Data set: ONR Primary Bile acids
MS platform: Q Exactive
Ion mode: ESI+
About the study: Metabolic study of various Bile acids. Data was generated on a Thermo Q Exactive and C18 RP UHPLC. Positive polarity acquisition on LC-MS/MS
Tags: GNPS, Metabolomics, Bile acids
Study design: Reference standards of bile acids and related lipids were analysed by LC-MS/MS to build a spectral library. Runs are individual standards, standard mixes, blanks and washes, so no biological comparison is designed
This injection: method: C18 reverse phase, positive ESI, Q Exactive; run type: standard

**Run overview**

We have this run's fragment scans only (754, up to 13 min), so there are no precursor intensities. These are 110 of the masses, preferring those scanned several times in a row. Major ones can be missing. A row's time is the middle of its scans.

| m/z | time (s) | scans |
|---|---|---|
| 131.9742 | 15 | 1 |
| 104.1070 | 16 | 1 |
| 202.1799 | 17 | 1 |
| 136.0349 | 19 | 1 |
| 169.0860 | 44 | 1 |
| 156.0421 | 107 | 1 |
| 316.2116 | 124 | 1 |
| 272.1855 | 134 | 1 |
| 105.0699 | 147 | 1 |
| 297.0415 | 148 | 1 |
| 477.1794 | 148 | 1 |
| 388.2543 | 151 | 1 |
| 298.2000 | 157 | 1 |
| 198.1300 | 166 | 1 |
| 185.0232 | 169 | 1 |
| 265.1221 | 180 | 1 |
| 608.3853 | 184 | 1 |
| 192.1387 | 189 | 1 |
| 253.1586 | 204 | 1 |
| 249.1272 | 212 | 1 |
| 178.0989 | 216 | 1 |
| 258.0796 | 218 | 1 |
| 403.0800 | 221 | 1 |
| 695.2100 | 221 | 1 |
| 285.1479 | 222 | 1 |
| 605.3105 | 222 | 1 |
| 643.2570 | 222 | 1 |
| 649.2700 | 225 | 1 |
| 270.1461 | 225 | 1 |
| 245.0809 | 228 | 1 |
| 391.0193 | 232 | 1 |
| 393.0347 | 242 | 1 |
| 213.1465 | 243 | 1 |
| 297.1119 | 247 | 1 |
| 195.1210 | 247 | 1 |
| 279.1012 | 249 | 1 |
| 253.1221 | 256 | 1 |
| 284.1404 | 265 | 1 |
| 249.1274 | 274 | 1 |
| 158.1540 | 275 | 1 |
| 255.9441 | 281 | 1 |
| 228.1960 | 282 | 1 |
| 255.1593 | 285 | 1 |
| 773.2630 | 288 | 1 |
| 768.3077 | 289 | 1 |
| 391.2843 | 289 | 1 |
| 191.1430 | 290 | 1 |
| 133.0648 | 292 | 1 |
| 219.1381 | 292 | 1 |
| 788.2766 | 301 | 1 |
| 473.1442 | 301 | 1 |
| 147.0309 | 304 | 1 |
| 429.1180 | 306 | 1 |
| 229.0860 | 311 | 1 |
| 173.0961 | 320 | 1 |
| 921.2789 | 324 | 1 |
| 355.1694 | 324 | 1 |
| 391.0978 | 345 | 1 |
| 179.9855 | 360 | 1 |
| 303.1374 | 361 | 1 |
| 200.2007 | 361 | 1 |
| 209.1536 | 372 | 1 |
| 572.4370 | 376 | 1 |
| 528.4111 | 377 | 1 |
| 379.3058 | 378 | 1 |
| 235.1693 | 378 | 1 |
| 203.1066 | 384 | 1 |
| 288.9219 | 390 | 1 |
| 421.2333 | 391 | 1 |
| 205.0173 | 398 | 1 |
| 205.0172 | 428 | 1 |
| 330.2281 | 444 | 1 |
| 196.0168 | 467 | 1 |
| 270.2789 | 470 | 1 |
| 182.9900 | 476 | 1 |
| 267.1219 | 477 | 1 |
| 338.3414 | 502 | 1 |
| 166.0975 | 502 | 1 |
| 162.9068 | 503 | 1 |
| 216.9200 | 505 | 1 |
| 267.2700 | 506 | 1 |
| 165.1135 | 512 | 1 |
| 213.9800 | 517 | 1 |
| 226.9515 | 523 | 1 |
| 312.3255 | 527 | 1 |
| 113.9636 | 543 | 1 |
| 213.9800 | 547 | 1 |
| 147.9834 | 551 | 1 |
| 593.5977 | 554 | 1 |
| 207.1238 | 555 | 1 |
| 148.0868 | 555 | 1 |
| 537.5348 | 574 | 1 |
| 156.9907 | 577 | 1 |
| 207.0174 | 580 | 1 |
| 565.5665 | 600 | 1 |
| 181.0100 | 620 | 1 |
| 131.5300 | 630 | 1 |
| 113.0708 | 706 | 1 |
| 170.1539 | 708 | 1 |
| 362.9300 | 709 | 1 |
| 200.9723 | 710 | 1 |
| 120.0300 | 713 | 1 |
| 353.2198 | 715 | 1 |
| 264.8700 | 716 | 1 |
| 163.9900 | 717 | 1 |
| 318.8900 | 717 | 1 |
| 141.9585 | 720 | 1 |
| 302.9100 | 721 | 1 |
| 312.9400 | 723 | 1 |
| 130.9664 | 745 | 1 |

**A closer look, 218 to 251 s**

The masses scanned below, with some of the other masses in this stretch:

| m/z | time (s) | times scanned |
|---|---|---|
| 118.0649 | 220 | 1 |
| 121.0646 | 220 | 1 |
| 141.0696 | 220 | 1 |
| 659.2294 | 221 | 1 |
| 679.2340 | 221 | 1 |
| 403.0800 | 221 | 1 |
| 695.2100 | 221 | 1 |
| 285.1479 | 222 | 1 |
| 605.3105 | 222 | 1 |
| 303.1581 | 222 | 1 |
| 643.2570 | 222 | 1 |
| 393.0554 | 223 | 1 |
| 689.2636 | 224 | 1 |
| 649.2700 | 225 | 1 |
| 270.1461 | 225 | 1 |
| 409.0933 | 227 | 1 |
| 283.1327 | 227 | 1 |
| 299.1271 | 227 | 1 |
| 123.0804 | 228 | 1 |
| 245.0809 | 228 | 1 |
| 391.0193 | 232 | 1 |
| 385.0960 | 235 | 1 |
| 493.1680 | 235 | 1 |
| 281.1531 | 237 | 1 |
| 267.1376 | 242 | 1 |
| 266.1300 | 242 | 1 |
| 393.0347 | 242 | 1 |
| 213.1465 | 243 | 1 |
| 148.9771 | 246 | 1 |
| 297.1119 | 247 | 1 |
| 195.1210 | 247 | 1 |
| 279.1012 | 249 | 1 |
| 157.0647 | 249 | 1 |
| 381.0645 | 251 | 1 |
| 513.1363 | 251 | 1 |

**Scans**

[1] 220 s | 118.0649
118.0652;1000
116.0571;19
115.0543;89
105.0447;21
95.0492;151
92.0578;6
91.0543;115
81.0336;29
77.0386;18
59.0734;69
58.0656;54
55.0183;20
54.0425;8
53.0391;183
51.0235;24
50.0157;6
Tentative composition C8H8N+.

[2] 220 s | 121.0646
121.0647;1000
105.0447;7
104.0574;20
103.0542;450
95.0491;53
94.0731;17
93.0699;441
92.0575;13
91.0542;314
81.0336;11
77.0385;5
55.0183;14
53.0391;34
Ion formula C8H9O+; adduct and structure open. Possibly formed in the source. (p = 1.00).
Assigned peaks:
- m/z 121.0647 C8H9O+ precursor
- m/z 103.0542 C8H7+ (loss of H2O)
- m/z 95.0491 C6H7O+ (loss of C2H2)
- m/z 93.0699 C7H9+ (loss of CO)
- m/z 91.0542 C7H7+ (loss of CH2O)
- m/z 53.0391 C4H5+ (loss of C4H4O)

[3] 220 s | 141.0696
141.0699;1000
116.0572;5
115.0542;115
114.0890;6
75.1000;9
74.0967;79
Tentative composition C11H9+. (p = 0.89).
Assigned peaks:
- m/z 141.0699 C11H9+ precursor
- m/z 115.0542 C9H7+ (loss of C2H2)

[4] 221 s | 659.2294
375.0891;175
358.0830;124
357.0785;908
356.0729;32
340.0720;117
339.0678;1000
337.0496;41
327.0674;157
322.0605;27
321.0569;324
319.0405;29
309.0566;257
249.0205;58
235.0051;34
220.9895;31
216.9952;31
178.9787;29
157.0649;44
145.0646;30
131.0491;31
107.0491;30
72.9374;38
Tentative formulas, best first: C28H39N2O16+, score 0.32.

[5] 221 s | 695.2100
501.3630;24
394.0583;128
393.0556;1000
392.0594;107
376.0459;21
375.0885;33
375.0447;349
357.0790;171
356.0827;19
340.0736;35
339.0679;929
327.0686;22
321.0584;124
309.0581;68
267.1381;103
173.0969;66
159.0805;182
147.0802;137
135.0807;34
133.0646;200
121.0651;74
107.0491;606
By mass alone: 121.0651 C8H9O+, 107.0491 C7H7O+.

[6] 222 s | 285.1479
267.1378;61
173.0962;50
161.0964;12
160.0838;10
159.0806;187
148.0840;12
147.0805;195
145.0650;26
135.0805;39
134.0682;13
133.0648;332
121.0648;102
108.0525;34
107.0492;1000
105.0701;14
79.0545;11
Ion formula C18H21O3+; adduct and structure open. (p = 1.00).
Assigned peaks:
- m/z 267.1378 C18H19O2+ (loss of H2O)
- m/z 173.0962 C12H13O+
- m/z 159.0806 C11H11O+
- m/z 147.0805 C10H11O+
- m/z 133.0648 C9H9O+
- m/z 121.0648 C8H9O+
- m/z 107.0492 C7H7O+
Structure candidates, most likely first:
- Enterodiol, OCC(Cc1cccc(O)c1)C(CO)Cc1cccc(O)c1 as [M+H-H2O]+ (0.44)
- Oc1cccc(CC2COCC2Cc2cccc(O)c2)c1 as [M+H]+ (0.21)
- not listed (0.35)

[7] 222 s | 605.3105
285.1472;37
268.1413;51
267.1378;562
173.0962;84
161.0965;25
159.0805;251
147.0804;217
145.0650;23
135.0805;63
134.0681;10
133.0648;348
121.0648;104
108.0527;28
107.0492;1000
Ion formula C36H45O8+; adduct and structure open. (p = 1.00). Likely class: Dibenzylbutane lignans.
Assigned peaks:
- m/z 267.1378 C18H19O2+
- m/z 173.0962 C12H13O+
- m/z 159.0805 C11H11O+
- m/z 147.0804 C10H11O+
- m/z 135.0805 C9H11O+
- m/z 133.0648 C9H9O+
- m/z 121.0648 C8H9O+
- m/z 107.0492 C7H7O+

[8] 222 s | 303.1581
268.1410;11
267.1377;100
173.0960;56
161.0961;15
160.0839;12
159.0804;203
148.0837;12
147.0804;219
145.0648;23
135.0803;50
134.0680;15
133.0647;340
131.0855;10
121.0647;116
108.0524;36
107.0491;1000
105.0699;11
C18H23O4+; most likely C18H22O4 as [M+H]+. No structure assigned. (p = 0.77).
Assigned peaks:
- m/z 267.1377 C18H19O2+ (loss of 2 H2O)
- m/z 173.0960 C12H13O+
- m/z 159.0804 C11H11O+
- m/z 147.0804 C10H11O+
- m/z 135.0803 C9H11O+
- m/z 133.0647 C9H9O+
- m/z 121.0647 C8H9O+
- m/z 107.0491 C7H7O+

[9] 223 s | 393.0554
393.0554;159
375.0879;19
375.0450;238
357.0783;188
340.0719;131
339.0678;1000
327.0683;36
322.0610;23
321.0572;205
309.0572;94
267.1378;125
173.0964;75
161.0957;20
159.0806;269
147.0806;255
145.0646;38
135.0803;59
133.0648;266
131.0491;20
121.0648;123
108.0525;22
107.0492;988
Tentative composition C22H15Cl2N2O+. (p = 0.57).
Assigned peaks:
- m/z 393.0554 C22H15Cl2N2O+ precursor
- m/z 375.0450 C22H13Cl2N2+ (loss of H2O)
- m/z 357.0783 C22H14ClN2O+ (loss of HCl)
- m/z 339.0678 C22H12ClN2+
- m/z 159.0806 C11H11O+
- m/z 147.0806 C10H11O+
- m/z 133.0648 C9H9O+
- m/z 121.0648 C8H9O+
- m/z 107.0492 C7H7O+

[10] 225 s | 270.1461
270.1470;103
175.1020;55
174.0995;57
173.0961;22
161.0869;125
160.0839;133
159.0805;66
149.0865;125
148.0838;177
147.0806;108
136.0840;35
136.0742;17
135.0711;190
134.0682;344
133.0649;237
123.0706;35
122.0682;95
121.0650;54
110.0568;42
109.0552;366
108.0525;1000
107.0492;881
By mass alone: 121.0650 C8H9O+, 107.0492 C7H7O+.

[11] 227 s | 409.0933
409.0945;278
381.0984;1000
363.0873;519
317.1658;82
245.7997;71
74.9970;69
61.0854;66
Precursor loses CO to 381.0984, CH2O2 to 363.0873.

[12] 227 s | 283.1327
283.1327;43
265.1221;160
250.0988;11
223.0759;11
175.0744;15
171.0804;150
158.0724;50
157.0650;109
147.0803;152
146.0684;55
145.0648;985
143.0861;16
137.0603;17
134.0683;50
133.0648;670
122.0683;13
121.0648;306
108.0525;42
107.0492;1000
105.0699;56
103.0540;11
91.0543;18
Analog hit: Enterodiol | OCC(Cc1cccc(O)c1)C(CO)Cc1cccc(O)c1 | [M+H-H2O]+ | delta -2.0157 | -H2. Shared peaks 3, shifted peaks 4. Ion formula C18H19O3+. The scaffold is a hypothesis.
Assigned peaks:
- m/z 283.1327 C18H19O3+ precursor
- m/z 265.1221 C18H17O2+ (loss of H2O)
- m/z 171.0804 C12H11O+
- m/z 157.0650 C11H9O+
- m/z 147.0803 C10H11O+
- m/z 145.0648 C10H9O+
- m/z 133.0648 C9H9O+
- m/z 121.0648 C8H9O+
- m/z 107.0492 C7H7O+
- m/z 105.0699 C8H9+
- m/z 103.0540 C8H7+
- m/z 91.0543 C7H7+

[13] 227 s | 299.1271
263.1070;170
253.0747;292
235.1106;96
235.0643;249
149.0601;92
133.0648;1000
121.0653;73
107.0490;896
Level 3: C18H18O4 | [M+H]+ | Enterolactone or isomer | O=C1OCC(Cc2cccc(O)c2)C1Cc1cccc(O)c1. Belongs to Lignans, neolignans and related compounds > Furanoid lignans.
Assigned peaks:
- m/z 263.1070 C18H15O2+ (loss of 2 H2O)
- m/z 149.0601 C9H9O2+
- m/z 133.0648 C9H9O+
- m/z 121.0653 C8H9O+
- m/z 107.0490 C7H7O+

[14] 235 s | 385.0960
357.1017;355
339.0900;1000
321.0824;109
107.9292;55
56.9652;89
Precursor loses CO to 357.1017, CH2O2 to 339.0900. Tentative formulas, best first: C18H17N4O4S+, score 0.26.

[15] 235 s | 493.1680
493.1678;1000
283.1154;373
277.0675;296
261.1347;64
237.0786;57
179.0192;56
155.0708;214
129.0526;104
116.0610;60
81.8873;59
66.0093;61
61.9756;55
Tentative composition C22H30NaO11+. (p = 0.51).
Assigned peaks:
- m/z 493.1678 C22H30NaO11+ precursor
- m/z 283.1154 C12H20NaO6+
- m/z 277.0675 C12H14NaO6+
- m/z 179.0192 C5H7O7+
- m/z 155.0708 C8H11O3+
- m/z 129.0526 C4H10NaO3+
- m/z 66.0093 C4H2O+•

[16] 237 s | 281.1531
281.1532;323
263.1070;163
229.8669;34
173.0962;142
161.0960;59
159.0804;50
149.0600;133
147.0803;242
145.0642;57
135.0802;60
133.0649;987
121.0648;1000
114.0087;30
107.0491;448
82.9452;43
Ion formula C19H21O2+; adduct and structure open. (p = 1.00).
Assigned peaks:
- m/z 281.1532 C19H21O2+ precursor
- m/z 173.0962 C12H13O+
- m/z 161.0960 C11H13O+
- m/z 159.0804 C11H11O+
- m/z 149.0600 C9H9O2+
- m/z 147.0803 C10H11O+
- m/z 145.0642 C10H9O+
- m/z 135.0802 C9H11O+
- m/z 133.0649 C9H9O+
- m/z 121.0648 C8H9O+
- m/z 107.0491 C7H7O+

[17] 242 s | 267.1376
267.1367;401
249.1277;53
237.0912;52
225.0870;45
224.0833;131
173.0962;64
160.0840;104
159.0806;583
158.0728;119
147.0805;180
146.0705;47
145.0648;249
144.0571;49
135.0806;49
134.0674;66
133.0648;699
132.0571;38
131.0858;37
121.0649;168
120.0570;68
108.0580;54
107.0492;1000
Ion formula C18H19O2+; adduct and structure open. (p = 1.00).
Assigned peaks:
- m/z 267.1367 C18H19O2+ precursor
- m/z 249.1277 C18H17O+ (loss of H2O)
- m/z 237.0912 C16H13O2+ (loss of C2H6)
- m/z 224.0833 C15H12O2+•
- m/z 173.0962 C12H13O+ (loss of C6H6O)
- m/z 159.0806 C11H11O+
- m/z 158.0728 C11H10O+•
- m/z 147.0805 C10H11O+
- m/z 145.0648 C10H9O+
- m/z 135.0806 C9H11O+
- m/z 133.0648 C9H9O+
- m/z 121.0649 C8H9O+
- m/z 107.0492 C7H7O+

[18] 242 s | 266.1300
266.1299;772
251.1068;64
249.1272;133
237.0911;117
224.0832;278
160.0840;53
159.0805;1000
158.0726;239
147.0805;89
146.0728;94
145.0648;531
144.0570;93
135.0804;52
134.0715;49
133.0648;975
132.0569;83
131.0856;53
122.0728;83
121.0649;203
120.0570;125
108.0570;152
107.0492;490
Precursor loses C3H6 to 224.0832. Tentative formulas, best first: C15H21ClNO+, score 0.58. The first would be C15H20ClNO as [M+H]+. Assuming C15H21ClNO+: fragment formulas: 224.0832 C12H15ClNO+, 159.0805 C11H11O+, 158.0726 C8H13ClN+, 147.0805 C10H11O+, 146.0728 C7H13ClN+, 145.0648 C10H9O+, 144.0570 C7H11ClN+, 135.0804 C9H11O+, 133.0648 C9H9O+, 132.0569 C6H11ClN+, 131.0856 C10H11+, 122.0728 C5H13ClN+, 121.0649 C8H9O+, 120.0570 C5H11ClN+, 108.0570 C4H11ClN+, 107.0492 C7H7O+.

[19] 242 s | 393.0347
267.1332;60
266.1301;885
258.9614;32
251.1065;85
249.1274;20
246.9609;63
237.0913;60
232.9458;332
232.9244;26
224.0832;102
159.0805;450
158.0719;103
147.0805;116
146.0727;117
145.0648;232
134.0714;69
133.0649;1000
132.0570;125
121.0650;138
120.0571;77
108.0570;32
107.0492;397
By mass alone: 134.0714 C7H8N3+, 121.0650 C8H9O+, 107.0492 C7H7O+.

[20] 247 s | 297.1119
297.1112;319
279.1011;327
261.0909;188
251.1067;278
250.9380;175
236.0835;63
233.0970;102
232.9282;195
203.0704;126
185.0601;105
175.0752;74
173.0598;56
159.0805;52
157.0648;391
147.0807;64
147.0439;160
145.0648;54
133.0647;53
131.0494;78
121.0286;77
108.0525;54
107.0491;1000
Ion formula C18H17O4+; adduct and structure open. (p = 1.00).
Assigned peaks:
- m/z 297.1112 C18H17O4+ precursor
- m/z 279.1011 C18H15O3+ (loss of H2O)
- m/z 261.0909 C18H13O2+ (loss of 2 H2O)
- m/z 251.1067 C17H15O2+ (loss of CH2O2)
- m/z 233.0970 C17H13O+ (loss of CH2O2 + H2O)
- m/z 203.0704 C12H11O3+ (loss of C6H6O)
- m/z 185.0601 C12H9O2+
- m/z 175.0752 C11H11O2+
- m/z 173.0598 C11H9O2+
- m/z 159.0805 C11H11O+
- m/z 157.0648 C11H9O+
- m/z 147.0807 C10H11O+
- m/z 147.0439 C9H7O2+
- m/z 145.0648 C10H9O+
- m/z 133.0647 C9H9O+
- m/z 131.0494 C9H7O+
- m/z 121.0286 C7H5O2+
- m/z 107.0491 C7H7O+

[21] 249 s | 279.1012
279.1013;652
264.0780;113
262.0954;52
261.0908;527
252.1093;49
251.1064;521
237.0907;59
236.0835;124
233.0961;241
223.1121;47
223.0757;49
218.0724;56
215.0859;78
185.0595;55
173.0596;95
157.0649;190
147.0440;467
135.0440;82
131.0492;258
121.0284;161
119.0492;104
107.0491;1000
Ion formula C18H15O3+; adduct and structure open. (p = 1.00).
Assigned peaks:
- m/z 279.1013 C18H15O3+ precursor
- m/z 264.0780 C17H12O3+•
- m/z 261.0908 C18H13O2+ (loss of H2O)
- m/z 251.1064 C17H15O2+ (loss of CO)
- m/z 237.0907 C16H13O2+ (loss of C2H2O)
- m/z 236.0835 C16H12O2+•
- m/z 233.0961 C17H13O+ (loss of CH2O2)
- m/z 223.1121 C16H15O+ (loss of C2O2)
- m/z 223.0757 C15H11O2+ (loss of C3H4O)
- m/z 215.0859 C17H11+ (loss of CH2O2 + H2O)
- m/z 185.0595 C12H9O2+ (loss of C6H6O)
- m/z 173.0596 C11H9O2+
- m/z 157.0649 C11H9O+
- m/z 147.0440 C9H7O2+
- m/z 135.0440 C8H7O2+
- m/z 131.0492 C9H7O+
- m/z 121.0284 C7H5O2+
- m/z 119.0492 C8H7O+
- m/z 107.0491 C7H7O+

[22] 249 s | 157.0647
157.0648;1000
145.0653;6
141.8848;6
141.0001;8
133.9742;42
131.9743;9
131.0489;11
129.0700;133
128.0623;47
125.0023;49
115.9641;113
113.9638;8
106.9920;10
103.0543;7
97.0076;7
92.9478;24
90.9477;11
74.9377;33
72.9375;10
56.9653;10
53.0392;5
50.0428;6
Tentative composition C11H9O+.

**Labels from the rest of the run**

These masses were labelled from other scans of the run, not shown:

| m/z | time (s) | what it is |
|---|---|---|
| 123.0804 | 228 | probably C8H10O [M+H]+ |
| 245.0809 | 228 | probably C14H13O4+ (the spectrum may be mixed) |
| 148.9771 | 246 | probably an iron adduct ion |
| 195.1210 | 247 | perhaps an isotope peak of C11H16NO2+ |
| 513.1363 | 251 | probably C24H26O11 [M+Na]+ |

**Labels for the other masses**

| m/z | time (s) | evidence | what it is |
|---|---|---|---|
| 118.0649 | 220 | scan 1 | tentatively C8H8N+ |
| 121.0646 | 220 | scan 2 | C8H9O+ |
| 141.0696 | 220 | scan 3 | tentatively C11H9+ |
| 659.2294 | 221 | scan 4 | unknown |
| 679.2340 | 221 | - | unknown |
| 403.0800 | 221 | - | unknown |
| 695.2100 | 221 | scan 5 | unknown |
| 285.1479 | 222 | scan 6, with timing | probably [M+H-H2O]+ of the molecule that gives 303.1581 (C18H22O4) |
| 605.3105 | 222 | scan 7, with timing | probably [2M+H]+ of the molecule that gives 303.1581 (C18H22O4) |
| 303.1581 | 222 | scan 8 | probably C18H22O4 [M+H]+ |
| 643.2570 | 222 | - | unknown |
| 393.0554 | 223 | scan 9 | tentatively C22H15Cl2N2O+ |
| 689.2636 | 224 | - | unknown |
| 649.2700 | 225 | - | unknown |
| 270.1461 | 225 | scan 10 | unknown |
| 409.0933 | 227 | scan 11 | unknown |
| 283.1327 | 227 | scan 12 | C18H19O3+ |
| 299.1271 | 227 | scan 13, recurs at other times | tentatively Enterolactone or an isomer, C18H18O4 [M+H]+ (perhaps background, or a peak's tail) |
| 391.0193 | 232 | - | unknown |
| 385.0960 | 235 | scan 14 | unknown |
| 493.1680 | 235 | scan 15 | tentatively C22H30NaO11+ |
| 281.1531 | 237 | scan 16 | C19H21O2+ |
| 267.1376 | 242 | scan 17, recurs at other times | C18H19O2+ (perhaps background, or a peak's tail) |
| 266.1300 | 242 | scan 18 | unknown |
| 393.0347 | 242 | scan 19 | unknown |
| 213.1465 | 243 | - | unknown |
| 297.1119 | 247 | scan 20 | C18H17O4+ |
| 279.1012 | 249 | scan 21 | C18H15O3+ |
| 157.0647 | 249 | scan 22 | tentatively C11H9O+ |
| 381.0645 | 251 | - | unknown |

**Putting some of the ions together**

- At 222 s, 3 masses probably come from one molecule, C18H22O4: 303.1581 [M+H]+, 285.1479 [M+H-H2O]+ and 605.3105 [2M+H]+.